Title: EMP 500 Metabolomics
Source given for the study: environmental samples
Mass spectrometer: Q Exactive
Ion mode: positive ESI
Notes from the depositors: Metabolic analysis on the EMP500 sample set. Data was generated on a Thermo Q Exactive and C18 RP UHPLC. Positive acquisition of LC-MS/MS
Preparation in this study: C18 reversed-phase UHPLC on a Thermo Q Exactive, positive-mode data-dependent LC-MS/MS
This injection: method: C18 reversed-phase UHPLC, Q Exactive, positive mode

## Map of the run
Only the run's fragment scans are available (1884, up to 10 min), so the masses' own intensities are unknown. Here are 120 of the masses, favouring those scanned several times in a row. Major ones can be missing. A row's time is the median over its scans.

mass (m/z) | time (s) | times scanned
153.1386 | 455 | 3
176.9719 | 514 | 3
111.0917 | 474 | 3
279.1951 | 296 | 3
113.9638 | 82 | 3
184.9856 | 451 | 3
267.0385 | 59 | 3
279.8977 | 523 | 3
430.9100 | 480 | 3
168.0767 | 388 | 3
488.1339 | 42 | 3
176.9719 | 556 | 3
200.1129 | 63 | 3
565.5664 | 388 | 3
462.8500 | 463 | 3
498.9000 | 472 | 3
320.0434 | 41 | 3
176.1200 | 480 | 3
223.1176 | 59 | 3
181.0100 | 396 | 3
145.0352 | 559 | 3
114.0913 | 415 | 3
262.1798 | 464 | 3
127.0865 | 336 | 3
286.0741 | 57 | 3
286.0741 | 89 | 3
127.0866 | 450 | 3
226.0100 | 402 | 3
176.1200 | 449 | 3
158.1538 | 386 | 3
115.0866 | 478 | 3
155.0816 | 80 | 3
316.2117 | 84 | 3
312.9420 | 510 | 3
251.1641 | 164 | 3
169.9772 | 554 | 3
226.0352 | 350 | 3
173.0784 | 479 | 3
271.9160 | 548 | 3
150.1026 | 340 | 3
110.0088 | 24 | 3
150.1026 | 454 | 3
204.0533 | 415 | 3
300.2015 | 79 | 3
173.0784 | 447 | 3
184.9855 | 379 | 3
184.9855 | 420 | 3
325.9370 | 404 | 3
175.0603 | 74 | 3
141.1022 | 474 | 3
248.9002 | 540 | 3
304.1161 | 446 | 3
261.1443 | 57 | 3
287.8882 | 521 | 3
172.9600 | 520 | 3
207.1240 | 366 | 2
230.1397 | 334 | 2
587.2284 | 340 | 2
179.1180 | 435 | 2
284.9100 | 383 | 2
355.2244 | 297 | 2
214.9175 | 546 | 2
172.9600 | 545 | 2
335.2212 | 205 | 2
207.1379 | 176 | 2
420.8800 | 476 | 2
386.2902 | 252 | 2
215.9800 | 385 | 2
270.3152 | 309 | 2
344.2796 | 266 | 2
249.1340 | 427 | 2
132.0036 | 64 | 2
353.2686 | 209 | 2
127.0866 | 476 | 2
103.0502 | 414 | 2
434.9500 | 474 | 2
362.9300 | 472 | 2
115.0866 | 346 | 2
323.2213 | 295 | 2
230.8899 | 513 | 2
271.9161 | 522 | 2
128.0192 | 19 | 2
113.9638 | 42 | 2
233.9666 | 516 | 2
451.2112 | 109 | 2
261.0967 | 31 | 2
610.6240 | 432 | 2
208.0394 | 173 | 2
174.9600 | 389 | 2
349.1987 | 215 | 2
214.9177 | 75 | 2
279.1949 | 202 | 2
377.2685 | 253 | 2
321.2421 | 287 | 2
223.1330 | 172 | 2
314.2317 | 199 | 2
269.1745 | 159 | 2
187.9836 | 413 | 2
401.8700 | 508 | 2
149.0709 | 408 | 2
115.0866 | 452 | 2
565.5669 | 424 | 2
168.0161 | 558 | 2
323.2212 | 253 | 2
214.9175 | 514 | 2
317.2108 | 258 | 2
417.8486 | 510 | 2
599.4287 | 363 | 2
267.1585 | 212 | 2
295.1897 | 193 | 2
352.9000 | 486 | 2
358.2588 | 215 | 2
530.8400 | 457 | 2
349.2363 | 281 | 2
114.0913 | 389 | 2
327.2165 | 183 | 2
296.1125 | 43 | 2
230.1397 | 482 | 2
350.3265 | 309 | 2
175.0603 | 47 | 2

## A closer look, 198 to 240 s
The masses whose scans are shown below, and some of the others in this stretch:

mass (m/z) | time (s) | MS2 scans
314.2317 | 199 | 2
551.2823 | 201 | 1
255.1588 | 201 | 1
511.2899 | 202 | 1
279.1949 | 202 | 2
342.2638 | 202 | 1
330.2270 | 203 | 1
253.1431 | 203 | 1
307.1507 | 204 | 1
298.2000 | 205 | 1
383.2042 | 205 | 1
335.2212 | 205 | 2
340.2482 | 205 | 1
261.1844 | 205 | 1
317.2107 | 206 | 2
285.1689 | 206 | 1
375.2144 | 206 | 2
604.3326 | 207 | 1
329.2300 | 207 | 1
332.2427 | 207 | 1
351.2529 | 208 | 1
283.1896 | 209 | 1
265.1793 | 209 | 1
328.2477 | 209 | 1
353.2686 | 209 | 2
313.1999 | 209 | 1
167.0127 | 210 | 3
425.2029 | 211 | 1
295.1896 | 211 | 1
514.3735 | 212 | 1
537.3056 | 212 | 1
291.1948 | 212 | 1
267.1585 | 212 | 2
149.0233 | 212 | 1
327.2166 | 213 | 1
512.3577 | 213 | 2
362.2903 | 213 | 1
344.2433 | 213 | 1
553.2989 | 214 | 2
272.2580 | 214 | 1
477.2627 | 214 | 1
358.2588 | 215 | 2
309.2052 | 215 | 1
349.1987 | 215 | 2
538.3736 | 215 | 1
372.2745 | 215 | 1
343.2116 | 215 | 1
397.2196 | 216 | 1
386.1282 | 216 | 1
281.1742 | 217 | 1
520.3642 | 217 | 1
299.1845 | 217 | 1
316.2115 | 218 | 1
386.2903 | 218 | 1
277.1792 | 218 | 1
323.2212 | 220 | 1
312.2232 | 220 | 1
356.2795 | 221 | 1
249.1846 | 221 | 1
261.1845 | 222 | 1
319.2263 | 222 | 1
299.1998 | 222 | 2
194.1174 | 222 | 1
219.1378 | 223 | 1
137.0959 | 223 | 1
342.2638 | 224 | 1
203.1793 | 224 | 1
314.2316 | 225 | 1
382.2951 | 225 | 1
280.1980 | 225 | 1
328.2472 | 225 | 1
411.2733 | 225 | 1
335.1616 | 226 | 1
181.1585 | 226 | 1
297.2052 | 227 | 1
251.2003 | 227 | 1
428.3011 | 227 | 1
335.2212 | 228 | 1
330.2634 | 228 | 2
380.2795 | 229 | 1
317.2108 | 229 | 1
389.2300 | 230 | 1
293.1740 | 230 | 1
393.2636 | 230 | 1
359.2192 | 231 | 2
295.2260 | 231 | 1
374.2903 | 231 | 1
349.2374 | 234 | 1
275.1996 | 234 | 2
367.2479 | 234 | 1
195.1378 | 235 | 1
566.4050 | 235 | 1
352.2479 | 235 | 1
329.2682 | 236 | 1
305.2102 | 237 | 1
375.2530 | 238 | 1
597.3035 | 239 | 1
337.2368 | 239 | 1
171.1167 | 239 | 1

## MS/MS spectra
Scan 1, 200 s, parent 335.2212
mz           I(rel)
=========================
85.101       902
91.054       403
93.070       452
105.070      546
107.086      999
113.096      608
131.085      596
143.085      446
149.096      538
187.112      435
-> The ion is C20H31O4+. Confidence 1.00.
Assigned peaks: 187.112 C13H15O+ loss of C7H16O3; 149.096 C10H13O+ loss of C10H18O3; 143.085 C11H11+ loss of C9H20O4; 131.085 C10H11+; 113.096 C7H13O+; 107.086 C8H11+; 105.070 C8H9+; 93.070 C7H9+; 91.054 C7H7+; 85.101 C6H13+

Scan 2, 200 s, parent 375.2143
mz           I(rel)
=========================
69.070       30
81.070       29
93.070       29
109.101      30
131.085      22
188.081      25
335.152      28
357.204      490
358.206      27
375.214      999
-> Likely formula C20H32O5 ([M+Na]+, ion C20H32NaO5+). Confidence 0.96. Likely class: Fatty Acyls.
Assigned peaks: 375.214 precursor; 357.204 C20H30NaO4+ loss of H2O; 131.085 C10H11+; 109.101 C8H13+; 93.070 C7H9+; 81.070 C6H9+; 69.070 C5H9+

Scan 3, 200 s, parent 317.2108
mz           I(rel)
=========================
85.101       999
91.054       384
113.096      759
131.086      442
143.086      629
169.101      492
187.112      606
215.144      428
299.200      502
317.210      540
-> The ion is C20H29O3+. Confidence 1.00.
Assigned peaks: 317.210 precursor; 299.200 C20H27O2+ loss of H2O; 215.144 C15H19O+ loss of C5H10O2; 187.112 C13H15O+ loss of C7H14O2; 169.101 C13H13+ loss of C7H16O3; 143.086 C11H11+ loss of C9H18O3; 131.086 C10H11+ loss of C10H18O3; 113.096 C7H13O+; 91.054 C7H7+; 85.101 C6H13+

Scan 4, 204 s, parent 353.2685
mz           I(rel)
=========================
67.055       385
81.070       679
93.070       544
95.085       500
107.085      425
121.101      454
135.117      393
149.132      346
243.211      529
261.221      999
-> A weak lead: MG 18:3, C21H36O4, [M+H]+. Confidence 0.57.
Assigned peaks: 261.221 C18H29O+ loss of C3H8O3; 243.211 C18H27+; 149.132 C11H17+; 135.117 C10H15+; 121.101 C9H13+; 107.085 C8H11+; 95.085 C7H11+; 93.070 C7H9+; 81.070 C6H9+; 67.055 C5H7+

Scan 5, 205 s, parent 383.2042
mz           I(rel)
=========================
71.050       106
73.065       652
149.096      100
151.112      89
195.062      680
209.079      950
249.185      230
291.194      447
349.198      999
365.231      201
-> Likely formula C18H32O7 ([M+Na]+, ion C18H32NaO7+). This scan alone may not settle the call. Confidence 0.79.
Assigned peaks: 291.194 C16H28NaO3+ loss of C2H4O4; 249.185 C16H25O2+; 209.079 C9H14NaO4+ loss of C9H18O3; 195.062 C8H12NaO4+ loss of C10H20O3; 151.112 C10H15O+; 149.096 C10H13O+; 73.065 C4H9O+; 71.050 C4H7O+

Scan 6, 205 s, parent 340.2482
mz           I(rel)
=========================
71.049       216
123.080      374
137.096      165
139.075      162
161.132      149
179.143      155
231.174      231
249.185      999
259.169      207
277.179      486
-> Likely formula C19H30O4 ([M+NH4]+, ion C19H34NO4+). Confidence 0.82.
Assigned peaks: 277.179 C17H25O3+; 259.169 C17H23O2+; 249.185 C16H25O2+ loss of C3H9NO2; 231.174 C16H23O+; 179.143 C12H19O+ loss of C7H15NO3; 161.132 C12H17+ loss of C7H17NO4; 139.075 C8H11O2+; 137.096 C9H13O+; 123.080 C8H11O+; 71.049 C4H7O+

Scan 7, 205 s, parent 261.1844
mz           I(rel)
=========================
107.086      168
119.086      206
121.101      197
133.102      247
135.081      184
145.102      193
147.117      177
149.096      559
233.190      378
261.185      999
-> The ion is C17H25O2+. Confidence 1.00.
Assigned peaks: 261.185 precursor; 233.190 C16H25O+ loss of CO; 149.096 C10H13O+ loss of C7H12O; 147.117 C11H15+ loss of C6H10O2; 145.102 C11H13+ loss of C6H12O2; 135.081 C9H11O+ loss of C8H14O; 133.102 C10H13+ loss of C7H12O2; 121.101 C9H13+ loss of C8H12O2; 119.086 C9H11+ loss of C8H14O2; 107.086 C8H11+ loss of C9H14O2

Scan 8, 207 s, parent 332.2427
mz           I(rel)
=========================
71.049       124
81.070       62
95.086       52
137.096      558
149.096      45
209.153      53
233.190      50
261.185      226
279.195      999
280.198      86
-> Likely formula C17H30O5 ([M+NH4]+, ion C17H34NO5+). Confidence 0.99.
Assigned peaks: 279.195 C17H27O3+ loss of 2 H2O + NH3; 261.185 C17H25O2+; 233.190 C16H25O+; 149.096 C10H13O+; 137.096 C9H13O+; 95.086 C7H11+; 81.070 C6H9+; 71.049 C4H7O+

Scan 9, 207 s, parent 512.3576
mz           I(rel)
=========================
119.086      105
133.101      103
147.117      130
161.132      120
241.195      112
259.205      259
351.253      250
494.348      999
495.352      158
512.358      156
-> Likely formula C28H49NO7 ([M+H]+, ion C28H50NO7+). Confidence 0.88.
Assigned peaks: 512.358 precursor; 494.348 C28H48NO6+ loss of H2O; 351.253 C21H35O4+ loss of C7H15NO3; 259.205 C18H27O+; 241.195 C18H25+; 161.132 C12H17+; 147.117 C11H15+; 133.101 C10H13+; 119.086 C9H11+

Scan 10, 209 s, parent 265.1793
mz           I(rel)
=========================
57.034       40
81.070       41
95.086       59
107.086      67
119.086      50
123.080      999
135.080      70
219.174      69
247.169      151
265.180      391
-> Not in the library, but it fragments like 1,2-Dihydro-alpha-santonin (CC1=C2C3OC(=O)C(C)C3CCC2(C)CCC1=O) offset by +16.0313 = +CH4. Formula C16H24O3, [M+H]+. The formula is firmer than the structure.
Assigned peaks: 265.180 precursor; 247.169 C16H23O2+ loss of H2O; 219.174 C15H23O+ loss of CH2O2; 135.080 C9H11O+ loss of C7H14O2; 123.080 C8H11O+ loss of C8H14O2; 119.086 C9H11+ loss of C7H14O3; 107.086 C8H11+ loss of C8H14O3; 95.086 C7H11+ loss of C9H14O3; 81.070 C6H9+ loss of C10H16O3

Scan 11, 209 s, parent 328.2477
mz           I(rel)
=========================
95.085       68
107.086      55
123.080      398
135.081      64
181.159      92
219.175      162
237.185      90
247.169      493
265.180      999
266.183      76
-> Likely formula C18H30O4 ([M+NH4]+, ion C18H34NO4+). Confidence 0.98.
Assigned peaks: 265.180 C16H25O3+; 247.169 C16H23O2+; 237.185 C15H25O2+ loss of C3H9NO2; 219.175 C15H23O+; 181.159 C12H21O+ loss of C6H13NO3; 135.081 C9H11O+; 123.080 C8H11O+; 107.086 C8H11+; 95.085 C7H11+

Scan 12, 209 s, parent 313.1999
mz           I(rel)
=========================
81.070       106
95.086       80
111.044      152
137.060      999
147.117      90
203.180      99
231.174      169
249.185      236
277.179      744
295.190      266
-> The ion is C17H29O5+. Confidence 0.99.
Assigned peaks: 295.190 C17H27O4+ loss of H2O; 277.179 C17H25O3+ loss of 2 H2O; 249.185 C16H25O2+ loss of CH2O2 + H2O; 231.174 C16H23O+; 203.180 C15H23+ loss of C2H6O5; 147.117 C11H15+ loss of C6H14O5; 137.060 C8H9O2+ loss of C9H20O3; 111.044 C6H7O2+; 95.086 C7H11+; 81.070 C6H9+

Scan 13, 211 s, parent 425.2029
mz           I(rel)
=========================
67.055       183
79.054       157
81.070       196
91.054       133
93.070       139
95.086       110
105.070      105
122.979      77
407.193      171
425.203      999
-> Losses from the precursor: H2O to 407.193. Tentative formulas, best first: C18H33O11+ 0.66; C19H29N4O7+ 0.31. If right, neutral C18H32O11, [M+H]+. If C18H33O11+: peaks explained: 407.193 C18H31O10+, 105.070 C8H9+, 95.086 C7H11+, 93.070 C7H9+, 91.054 C7H7+, 81.070 C6H9+, 79.054 C6H7+, 67.055 C5H7+.

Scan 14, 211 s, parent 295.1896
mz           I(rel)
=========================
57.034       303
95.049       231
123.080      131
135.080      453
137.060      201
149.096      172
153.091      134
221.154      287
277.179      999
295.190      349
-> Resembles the [M+H-2H2O]+ spectrum of FA 18:2;O3 (m/z 293.2111); the precursor differs by +O -CH2. Ion formula C17H27O4+. Treat the relationship as a lead only.
Assigned peaks: 295.190 precursor; 277.179 C17H25O3+ loss of H2O; 153.091 C9H13O2+ loss of C8H14O2; 149.096 C10H13O+ loss of C7H14O3; 137.060 C8H9O2+ loss of C9H18O2; 135.080 C9H11O+ loss of C8H16O3; 123.080 C8H11O+ loss of C9H16O3; 95.049 C6H7O+; 57.034 C3H5O+

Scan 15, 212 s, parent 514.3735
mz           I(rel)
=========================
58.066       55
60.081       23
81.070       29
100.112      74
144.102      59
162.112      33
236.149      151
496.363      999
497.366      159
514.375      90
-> Tentative composition C28H52NO7+. Confidence 0.60.
Assigned peaks: 514.375 precursor; 496.363 C28H50NO6+ loss of H2O; 236.149 C10H22NO5+; 144.102 C7H14NO2+; 100.112 C6H14N+; 58.066 C3H8N+

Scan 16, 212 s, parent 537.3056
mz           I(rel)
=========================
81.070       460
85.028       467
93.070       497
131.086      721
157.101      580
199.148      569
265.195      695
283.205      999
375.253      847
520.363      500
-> The ion is C29H45O9+. Confidence 0.99.
Assigned peaks: 375.253 C23H35O4+ loss of C6H10O5; 283.205 C20H27O+; 265.195 C20H25+; 199.148 C15H19+; 157.101 C12H13+; 131.086 C10H11+; 93.070 C7H9+; 85.028 C4H5O2+; 81.070 C6H9+

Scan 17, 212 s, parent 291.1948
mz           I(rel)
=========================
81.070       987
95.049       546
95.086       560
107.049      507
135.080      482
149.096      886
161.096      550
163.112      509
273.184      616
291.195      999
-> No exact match. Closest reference: FA 18:3;O2 ([M+H-H2O]+ 293.2111), shifted by -2.0157 (-H2). Ion formula C18H27O3+. The formula is firmer than the structure.
Assigned peaks: 291.195 precursor; 273.184 C18H25O2+ loss of H2O; 163.112 C11H15O+ loss of C7H12O2; 161.096 C11H13O+ loss of C7H14O2; 149.096 C10H13O+ loss of C8H14O2; 135.080 C9H11O+ loss of C9H16O2; 107.049 C7H7O+ loss of C11H20O2; 95.086 C7H11+ loss of C11H16O3; 95.049 C6H7O+ loss of C12H20O2; 81.070 C6H9+

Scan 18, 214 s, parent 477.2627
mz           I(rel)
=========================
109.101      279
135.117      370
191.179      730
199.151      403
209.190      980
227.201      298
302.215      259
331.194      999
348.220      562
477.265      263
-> Losses from the precursor: C5H7NO3 to 348.220. Small ions: 135.117 C10H15+, 109.101 C8H13+. Tentative formulas, best first: C22H41N2O7S+ 0.08.

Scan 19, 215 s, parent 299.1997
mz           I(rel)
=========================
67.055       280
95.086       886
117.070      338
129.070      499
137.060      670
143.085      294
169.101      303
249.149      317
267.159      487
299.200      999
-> The ion is C20H27O2+. Confidence 1.00.
Assigned peaks: 299.200 precursor; 169.101 C13H13+ loss of C7H14O2; 143.085 C11H11+ loss of C9H16O2; 137.060 C8H9O2+ loss of C12H18; 129.070 C10H9+ loss of C10H18O2; 117.070 C9H9+ loss of C11H18O2; 95.086 C7H11+; 67.055 C5H7+

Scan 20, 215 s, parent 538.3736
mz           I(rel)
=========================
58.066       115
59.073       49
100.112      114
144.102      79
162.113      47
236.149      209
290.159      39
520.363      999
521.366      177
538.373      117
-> C30H52NO7+ fits the precursor's mass; [M+H]+ of C30H51NO7. Structure not assigned.
Assigned peaks: 538.373 precursor; 520.363 C30H50NO6+ loss of H2O; 236.149 C10H22NO5+; 162.113 C7H16NO3+; 144.102 C7H14NO2+; 100.112 C6H14N+; 58.066 C3H8N+

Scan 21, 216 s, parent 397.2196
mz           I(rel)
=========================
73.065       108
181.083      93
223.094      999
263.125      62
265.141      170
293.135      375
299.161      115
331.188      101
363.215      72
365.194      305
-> Likely formula C19H34O7 ([M+Na]+, ion C19H34NaO7+). Confidence 0.93.
Assigned peaks: 365.194 C18H30NaO6+ loss of CH4O; 293.135 C14H22NaO5+ loss of C5H12O2; 265.141 C13H22NaO4+ loss of C6H12O3; 263.125 C13H20NaO4+ loss of C6H14O3; 223.094 C10H16NaO4+ loss of C9H18O3; 181.083 C8H14NaO3+; 73.065 C4H9O+

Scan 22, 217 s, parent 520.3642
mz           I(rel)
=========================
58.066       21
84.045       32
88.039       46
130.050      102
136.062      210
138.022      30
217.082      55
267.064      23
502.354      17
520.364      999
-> Small ions: 130.050 C5H8NO3+, 88.039 C3H6NO2+, 84.045 C4H6NO+, 58.066 C3H8N+.

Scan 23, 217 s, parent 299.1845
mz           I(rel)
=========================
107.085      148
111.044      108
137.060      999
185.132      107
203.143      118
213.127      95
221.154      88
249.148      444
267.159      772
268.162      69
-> Likely formula C16H26O5 ([M+H]+, ion C16H27O5+). Confidence 0.97.
Ranked candidates for C16H26O5 [M+H]+: 0.13 9-(2-methoxy-3,4-dimethyl-5-oxofuran-2-yl)nonanoic acid, COC1(CCCCCCCCC(=O)O)OC(=O)C(C)=C1C (in silico); 0.87 none of these
Assigned peaks: 267.159 C15H23O4+ loss of CH4O; 249.148 C15H21O3+; 221.154 C14H21O2+ loss of C2H6O3; 213.127 C15H17O+; 203.143 C14H19O+; 185.132 C14H17+; 137.060 C8H9O2+ loss of C8H18O3; 111.044 C6H7O2+ loss of C10H20O3; 107.085 C8H11+ loss of C8H16O5

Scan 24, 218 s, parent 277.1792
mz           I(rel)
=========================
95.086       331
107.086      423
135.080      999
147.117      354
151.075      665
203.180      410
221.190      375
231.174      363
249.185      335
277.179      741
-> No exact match. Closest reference: FA 18:4;O ([M+H-H2O]+ 275.2006), shifted by +1.9793 (+O -CH2). That gives C17H25O3+. The scaffold is a hypothesis.
Assigned peaks: 277.179 precursor; 231.174 C16H23O+ loss of CH2O2; 151.075 C9H11O2+ loss of C8H14O; 147.117 C11H15+ loss of C6H10O3; 135.080 C9H11O+ loss of C8H14O2; 107.086 C8H11+ loss of C9H14O3; 95.086 C7H11+ loss of C10H14O3

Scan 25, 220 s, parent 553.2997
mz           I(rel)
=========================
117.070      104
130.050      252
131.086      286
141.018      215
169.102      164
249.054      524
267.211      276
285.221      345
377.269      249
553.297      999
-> Losses from the precursor: C6H8O6 to 377.269. Small ions: 169.102 C13H13+, 131.086 C10H11+, 130.050 C5H8NO3+, 117.070 C9H9+.

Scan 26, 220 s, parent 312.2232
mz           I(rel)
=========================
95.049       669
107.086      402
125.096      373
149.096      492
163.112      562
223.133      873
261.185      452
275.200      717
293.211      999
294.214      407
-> Small ions: 107.086 C8H11+.

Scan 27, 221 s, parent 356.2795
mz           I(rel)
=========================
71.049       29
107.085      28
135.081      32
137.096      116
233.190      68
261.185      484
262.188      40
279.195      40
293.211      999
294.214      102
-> Likely formula C20H34O4 ([M+NH4]+, ion C20H38NO4+). Confidence 0.95.
Assigned peaks: 293.211 C18H29O3+; 279.195 C17H27O3+; 261.185 C17H25O2+; 137.096 C9H13O+

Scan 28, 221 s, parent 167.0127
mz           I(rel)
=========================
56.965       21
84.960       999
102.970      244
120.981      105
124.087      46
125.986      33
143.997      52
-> Reads as calcium adduct ion (CaC5H7N2O2+). Confidence 0.89.

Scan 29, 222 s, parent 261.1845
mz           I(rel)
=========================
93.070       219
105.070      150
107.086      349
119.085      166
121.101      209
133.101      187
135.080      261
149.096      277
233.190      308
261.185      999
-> The ion is C17H25O2+. Confidence 1.00.
Assigned peaks: 261.185 precursor; 233.190 C16H25O+ loss of CO; 149.096 C10H13O+ loss of C7H12O; 135.080 C9H11O+ loss of C8H14O; 133.101 C10H13+ loss of C7H12O2; 121.101 C9H13+ loss of C8H12O2; 119.085 C9H11+ loss of C8H14O2; 107.086 C8H11+ loss of C9H14O2; 105.070 C8H9+ loss of C9H16O2; 93.070 C7H9+ loss of C10H16O2

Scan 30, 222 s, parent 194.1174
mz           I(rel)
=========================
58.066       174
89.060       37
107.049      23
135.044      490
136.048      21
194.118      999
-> Likely formula C11H16NO2 ([M]+, ion C11H16NO2+). Confidence 0.88.
Ranked candidates for C11H16NO2 [M]+: 0.57 (4-carboxyphenyl)methyl-trimethylazanium, C[N+](C)(C)Cc1ccc(C(=O)O)cc1; 0.06 (3-carboxyphenyl)methyl-trimethylazanium, C[N+](C)(C)Cc1cccc(C(=O)O)c1; 0.37 none of these
Assigned peaks: 194.118 precursor; 135.044 C8H7O2+ loss of C3H9N; 107.049 C7H7O+ loss of C4H9NO; 58.066 C3H8N+ loss of C8H8O2

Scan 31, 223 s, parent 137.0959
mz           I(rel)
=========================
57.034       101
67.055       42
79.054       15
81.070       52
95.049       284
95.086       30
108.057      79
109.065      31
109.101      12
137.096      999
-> The ion is C9H13O+. Confidence 1.00.
Assigned peaks: 137.096 precursor; 109.101 C8H13+ loss of CO; 109.065 C7H9O+ loss of C2H4; 108.057 C7H8O+•; 95.086 C7H11+ loss of C2H2O; 95.049 C6H7O+ loss of C3H6; 81.070 C6H9+ loss of C3H4O; 79.054 C6H7+ loss of C3H6O; 67.055 C5H7+ loss of C4H6O; 57.034 C3H5O+ loss of C6H8

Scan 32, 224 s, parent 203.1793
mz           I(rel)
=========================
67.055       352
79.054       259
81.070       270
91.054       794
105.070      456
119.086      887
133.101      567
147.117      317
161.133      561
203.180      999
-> The ion is C15H23+. Confidence 1.00.
Assigned peaks: 203.180 precursor; 161.133 C12H17+ loss of C3H6; 147.117 C11H15+ loss of C4H8; 133.101 C10H13+ loss of C5H10; 119.086 C9H11+ loss of C6H12; 105.070 C8H9+ loss of C7H14; 91.054 C7H7+ loss of C8H16; 81.070 C6H9+ loss of C9H14; 79.054 C6H7+ loss of C9H16; 67.055 C5H7+ loss of C10H16

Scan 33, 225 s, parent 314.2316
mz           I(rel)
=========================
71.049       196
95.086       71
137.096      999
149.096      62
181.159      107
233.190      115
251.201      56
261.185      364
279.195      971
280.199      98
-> Likely formula C17H28O4 ([M+NH4]+, ion C17H32NO4+). Confidence 0.99.
Assigned peaks: 279.195 C17H27O3+ loss of H2O + NH3; 261.185 C17H25O2+ loss of 2 H2O + NH3; 251.201 C16H27O2+ loss of CH5NO2; 233.190 C16H25O+; 181.159 C12H21O+ loss of C5H11NO3; 149.096 C10H13O+; 137.096 C9H13O+ loss of C8H19NO3; 95.086 C7H11+; 71.049 C4H7O+

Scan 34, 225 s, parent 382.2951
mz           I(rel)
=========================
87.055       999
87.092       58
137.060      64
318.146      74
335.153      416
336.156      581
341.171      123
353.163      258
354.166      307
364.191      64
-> Tentative composition C22H40NO4+. Much of the strong signal is not assigned to this ion.

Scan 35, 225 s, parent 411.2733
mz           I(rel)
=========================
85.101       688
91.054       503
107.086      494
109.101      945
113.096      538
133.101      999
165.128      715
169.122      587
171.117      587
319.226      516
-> The ion is C23H39O6+. Another ion of the same compound would help confirm this. Confidence 0.93.
Assigned peaks: 319.226 C20H31O3+ loss of C3H8O3; 171.117 C13H15+; 169.122 C10H17O2+; 165.128 C11H17O+; 133.101 C10H13+; 113.096 C7H13O+; 109.101 C8H13+; 107.086 C8H11+; 91.054 C7H7+; 85.101 C6H13+

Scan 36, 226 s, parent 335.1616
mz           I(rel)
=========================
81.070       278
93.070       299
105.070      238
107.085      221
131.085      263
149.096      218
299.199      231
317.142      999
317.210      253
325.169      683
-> Appears at about the same time as scan 33, and the two masses fit one molecule, C17H28O4, as [M+NH4]+ there and [M+K]+ here. Going by this scan only: Small ions: 131.085 C10H11+, 107.085 C8H11+, 105.070 C8H9+, 93.070 C7H9+, 81.070 C6H9+.

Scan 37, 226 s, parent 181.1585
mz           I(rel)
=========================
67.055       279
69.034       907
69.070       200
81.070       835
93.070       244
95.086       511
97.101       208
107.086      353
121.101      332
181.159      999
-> The ion is C12H21O+. Confidence 1.00.
Assigned peaks: 181.159 precursor; 121.101 C9H13+ loss of C3H8O; 107.086 C8H11+ loss of C4H10O; 97.101 C7H13+ loss of C5H8O; 95.086 C7H11+ loss of C5H10O; 93.070 C7H9+ loss of C5H12O; 81.070 C6H9+ loss of C6H12O; 69.070 C5H9+ loss of C7H12O; 69.034 C4H5O+ loss of C8H16; 67.055 C5H7+ loss of C7H14O

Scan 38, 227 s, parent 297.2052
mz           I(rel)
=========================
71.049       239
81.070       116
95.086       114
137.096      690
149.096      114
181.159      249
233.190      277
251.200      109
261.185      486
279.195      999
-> Appears at about the same time as scan 33, and the two masses fit one molecule, C17H28O4, as [M+NH4]+ there and [M+H]+ here. So this ion is probably C17H29O4+.
Assigned peaks: 279.195 C17H27O3+ loss of H2O; 261.185 C17H25O2+ loss of 2 H2O; 251.200 C16H27O2+ loss of CH2O2; 233.190 C16H25O+ loss of CH2O2 + H2O; 181.159 C12H21O+ loss of C5H8O3; 149.096 C10H13O+ loss of C7H16O3; 137.096 C9H13O+ loss of C8H16O3; 95.086 C7H11+; 81.070 C6H9+; 71.049 C4H7O+

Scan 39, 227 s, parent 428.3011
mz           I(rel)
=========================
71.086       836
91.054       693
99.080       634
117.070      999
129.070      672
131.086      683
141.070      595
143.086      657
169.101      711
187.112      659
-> Likely formula C23H38O6 ([M+NH4]+, ion C23H42NO6+). Confidence 0.95.
Assigned peaks: 187.112 C13H15O+; 169.101 C13H13+; 143.086 C11H11+; 141.070 C11H9+; 131.086 C10H11+; 129.070 C10H9+; 117.070 C9H9+; 99.080 C6H11O+; 91.054 C7H7+; 71.086 C5H11+

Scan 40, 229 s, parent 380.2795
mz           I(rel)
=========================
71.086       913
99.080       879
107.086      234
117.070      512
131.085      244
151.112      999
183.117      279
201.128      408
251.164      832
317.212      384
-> The ion is C22H38NO4+. Confidence 0.96.
Assigned peaks: 317.212 C20H29O3+; 251.164 C15H23O3+ loss of C7H15NO; 201.128 C14H17O+; 183.117 C14H15+; 151.112 C10H15O+; 131.085 C10H11+; 117.070 C9H9+; 107.086 C8H11+; 99.080 C6H11O+; 71.086 C5H11+

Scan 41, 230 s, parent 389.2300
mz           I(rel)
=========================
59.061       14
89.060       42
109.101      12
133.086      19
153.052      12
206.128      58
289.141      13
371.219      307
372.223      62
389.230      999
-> Likely formula C21H34O5 ([M+Na]+, ion C21H34NaO5+). Confidence 0.97.
Ranked candidates for C21H34O5 [M+Na]+: 0.42 Arbaprostil, CCCCCC(C)(O)C=CC1C(O)CC(=O)C1CC=CCCCC(=O)O; 0.08 BCA 1, CC(CO)CCCC(C)C1=CCC(C)(O)C1CC1=C(O)C(O)CCC1=O; 0.50 none of these
Assigned peaks: 389.230 precursor; 371.219 C21H32NaO4+ loss of H2O; 289.141 C15H22NaO4+ loss of C6H12O

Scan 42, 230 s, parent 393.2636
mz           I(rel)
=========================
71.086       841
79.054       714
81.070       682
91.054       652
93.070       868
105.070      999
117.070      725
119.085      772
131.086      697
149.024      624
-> The ion is C23H37O5+. Confidence 1.00.
Assigned peaks: 149.024 C8H5O3+; 131.086 C10H11+; 119.085 C9H11+; 117.070 C9H9+; 105.070 C8H9+; 93.070 C7H9+; 91.054 C7H7+; 81.070 C6H9+; 79.054 C6H7+; 71.086 C5H11+

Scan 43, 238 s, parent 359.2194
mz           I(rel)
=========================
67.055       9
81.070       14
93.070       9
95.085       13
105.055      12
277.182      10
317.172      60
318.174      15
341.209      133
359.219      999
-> Likely formula C20H32O4 ([M+Na]+, ion C20H32NaO4+). Confidence 0.97.
Ranked candidates for C20H32O4 [M+Na]+: 0.15 11-deoxy Prostaglandin E2, CCCCCC(O)C=CC1CCC(=O)C1CC=CCCCC(=O)O; 0.03 CCCC=CC1C2CC(OO2)C1CC=CCCCC(=O)OC(C)C; 0.82 none of these
Assigned peaks: 359.219 precursor; 341.209 C20H30NaO3+ loss of H2O; 317.172 C17H26NaO4+ loss of C3H6; 105.055 C4H9O3+; 95.085 C7H11+; 93.070 C7H9+; 81.070 C6H9+; 67.055 C5H7+

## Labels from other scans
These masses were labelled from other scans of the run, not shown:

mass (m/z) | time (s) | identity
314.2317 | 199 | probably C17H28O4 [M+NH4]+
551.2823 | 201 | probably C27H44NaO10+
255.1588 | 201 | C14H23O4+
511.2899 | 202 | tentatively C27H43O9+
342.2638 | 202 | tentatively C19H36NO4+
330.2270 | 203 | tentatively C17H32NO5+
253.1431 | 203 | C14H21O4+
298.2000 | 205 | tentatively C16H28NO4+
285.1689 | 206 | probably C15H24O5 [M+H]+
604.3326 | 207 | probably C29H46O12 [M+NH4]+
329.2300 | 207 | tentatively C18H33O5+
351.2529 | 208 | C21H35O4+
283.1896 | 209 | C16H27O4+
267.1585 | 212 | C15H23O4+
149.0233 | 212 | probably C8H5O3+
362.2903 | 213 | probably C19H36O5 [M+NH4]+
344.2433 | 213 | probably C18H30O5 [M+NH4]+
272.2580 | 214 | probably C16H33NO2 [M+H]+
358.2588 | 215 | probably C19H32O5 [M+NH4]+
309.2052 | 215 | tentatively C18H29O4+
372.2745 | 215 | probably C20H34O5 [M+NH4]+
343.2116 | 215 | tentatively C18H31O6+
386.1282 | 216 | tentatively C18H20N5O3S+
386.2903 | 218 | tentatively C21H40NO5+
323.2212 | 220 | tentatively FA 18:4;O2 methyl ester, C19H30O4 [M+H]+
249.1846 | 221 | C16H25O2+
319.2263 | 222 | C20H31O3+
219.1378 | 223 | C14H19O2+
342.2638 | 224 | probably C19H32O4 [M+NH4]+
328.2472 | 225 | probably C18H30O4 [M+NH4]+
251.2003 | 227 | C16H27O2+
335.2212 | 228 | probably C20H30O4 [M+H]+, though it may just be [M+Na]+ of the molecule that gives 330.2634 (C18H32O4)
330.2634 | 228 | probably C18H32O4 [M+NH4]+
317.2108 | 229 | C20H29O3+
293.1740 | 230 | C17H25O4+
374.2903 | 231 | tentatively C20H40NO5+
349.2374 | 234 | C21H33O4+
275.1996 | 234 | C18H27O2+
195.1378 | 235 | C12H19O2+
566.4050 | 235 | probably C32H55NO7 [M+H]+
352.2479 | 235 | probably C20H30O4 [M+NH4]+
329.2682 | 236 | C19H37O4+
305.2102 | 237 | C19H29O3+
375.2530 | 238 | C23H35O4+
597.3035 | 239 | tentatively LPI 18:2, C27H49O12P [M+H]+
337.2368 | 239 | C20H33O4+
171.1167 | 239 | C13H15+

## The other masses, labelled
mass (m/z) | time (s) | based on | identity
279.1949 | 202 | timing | probably [M+H-H2O]+ of the molecule that gives 314.2317 (C17H28O4)
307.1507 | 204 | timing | probably [M+Na]+ of the molecule that gives 285.1689 (C15H24O5)
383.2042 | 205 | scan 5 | probably C18H32O7 [M+Na]+
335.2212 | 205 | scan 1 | C20H31O4+
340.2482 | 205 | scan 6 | probably C19H30O4 [M+NH4]+
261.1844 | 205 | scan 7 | C17H25O2+
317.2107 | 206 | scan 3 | C20H29O3+
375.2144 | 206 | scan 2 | probably C20H32O5 [M+Na]+
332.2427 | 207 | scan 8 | probably C17H30O5 [M+NH4]+
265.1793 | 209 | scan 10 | probably C16H24O3 [M+H]+
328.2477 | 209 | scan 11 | probably C18H30O4 [M+NH4]+
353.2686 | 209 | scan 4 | tentatively MG 18:3, C21H36O4 [M+H]+
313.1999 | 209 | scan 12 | C17H29O5+
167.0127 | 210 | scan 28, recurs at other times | probably a calcium adduct ion (perhaps background, or a peak's tail)
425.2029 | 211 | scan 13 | unassigned
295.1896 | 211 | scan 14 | C17H27O4+
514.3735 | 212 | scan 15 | tentatively C28H52NO7+
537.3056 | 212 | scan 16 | C29H45O9+
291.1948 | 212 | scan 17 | C18H27O3+
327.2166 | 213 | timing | probably [M+H]+ of the molecule that gives 344.2433 (C18H30O5)
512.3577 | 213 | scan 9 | probably C28H49NO7 [M+H]+
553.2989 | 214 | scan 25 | unassigned
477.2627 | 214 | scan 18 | unassigned
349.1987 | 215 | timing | probably [M+Na]+ of the molecule that gives 344.2433 (C18H30O5)
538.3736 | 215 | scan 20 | probably C30H51NO7 [M+H]+
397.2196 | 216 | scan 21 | probably C19H34O7 [M+Na]+
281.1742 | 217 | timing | probably [M+H-H2O]+ of the molecule that gives 299.1845 (C16H26O5)
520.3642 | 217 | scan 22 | unassigned
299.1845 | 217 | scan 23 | probably C16H26O5 [M+H]+
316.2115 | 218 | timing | probably [M+NH4]+ of the molecule that gives 299.1845 (C16H26O5)
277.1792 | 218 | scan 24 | C17H25O3+
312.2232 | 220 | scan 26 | unassigned
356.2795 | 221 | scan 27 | probably C20H34O4 [M+NH4]+
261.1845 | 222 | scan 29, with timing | probably [M+H-2H2O]+ of the molecule that gives 314.2316 (C17H28O4)
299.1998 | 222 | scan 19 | C20H27O2+
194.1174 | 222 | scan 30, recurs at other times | probably C11H16NO2 [M]+ (perhaps background, or a peak's tail)
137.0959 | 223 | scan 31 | C9H13O+
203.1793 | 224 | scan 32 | C15H23+
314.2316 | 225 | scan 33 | probably C17H28O4 [M+NH4]+
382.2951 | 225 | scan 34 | tentatively C22H40NO4+ (the spectrum may be mixed)
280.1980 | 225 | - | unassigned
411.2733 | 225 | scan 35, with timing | probably [M+H]+ of the molecule that gives 428.3011 (C23H38O6)
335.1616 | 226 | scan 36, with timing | probably [M+K]+ of the molecule that gives 314.2316 (C17H28O4)
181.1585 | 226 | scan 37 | C12H21O+
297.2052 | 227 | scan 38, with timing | probably [M+H]+ of the molecule that gives 314.2316 (C17H28O4)
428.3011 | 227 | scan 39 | probably C23H38O6 [M+NH4]+
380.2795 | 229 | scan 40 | C22H38NO4+
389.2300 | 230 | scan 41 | probably C21H34O5 [M+Na]+
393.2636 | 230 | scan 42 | C23H37O5+
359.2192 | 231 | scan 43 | probably C20H32O4 [M+Na]+
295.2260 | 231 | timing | probably [M+H-H2O]+ of the molecule that gives 330.2634 (C18H32O4)
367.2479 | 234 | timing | probably [M+H]+ of the molecule that gives 389.2300 (C21H34O5)

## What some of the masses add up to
- At 199 s, 2 masses probably come from one molecule, C17H28O4: 314.2317 [M+NH4]+ and 279.1949 [M+H-H2O]+.
- At 206 s, 2 masses probably come from one molecule, C15H24O5: 285.1689 [M+H]+ and 307.1507 [M+Na]+.
- At 213 s, 3 masses probably come from one molecule, C18H30O5: 344.2433 [M+NH4]+, 327.2166 [M+H]+ and 349.1987 [M+Na]+.
- At 217 s, 3 masses probably come from one molecule, C16H26O5: 299.1845 [M+H]+, 316.2115 [M+NH4]+ and 281.1742 [M+H-H2O]+.
- At 225 s, 4 masses probably come from one molecule, C17H28O4: 314.2316 [M+NH4]+, 297.2052 [M+H]+, 335.1616 [M+K]+ and 261.1845 [M+H-2H2O]+.
- At 227 s, 2 masses probably come from one molecule, C23H38O6: 428.3011 [M+NH4]+ and 411.2733 [M+H]+.
- At 228 s, 2 masses probably come from one molecule, C18H32O4: 330.2634 [M+NH4]+ and 295.2260 [M+H-H2O]+.
- At 230 s, 2 masses probably come from one molecule, C21H34O5: 389.2300 [M+Na]+ and 367.2479 [M+H]+.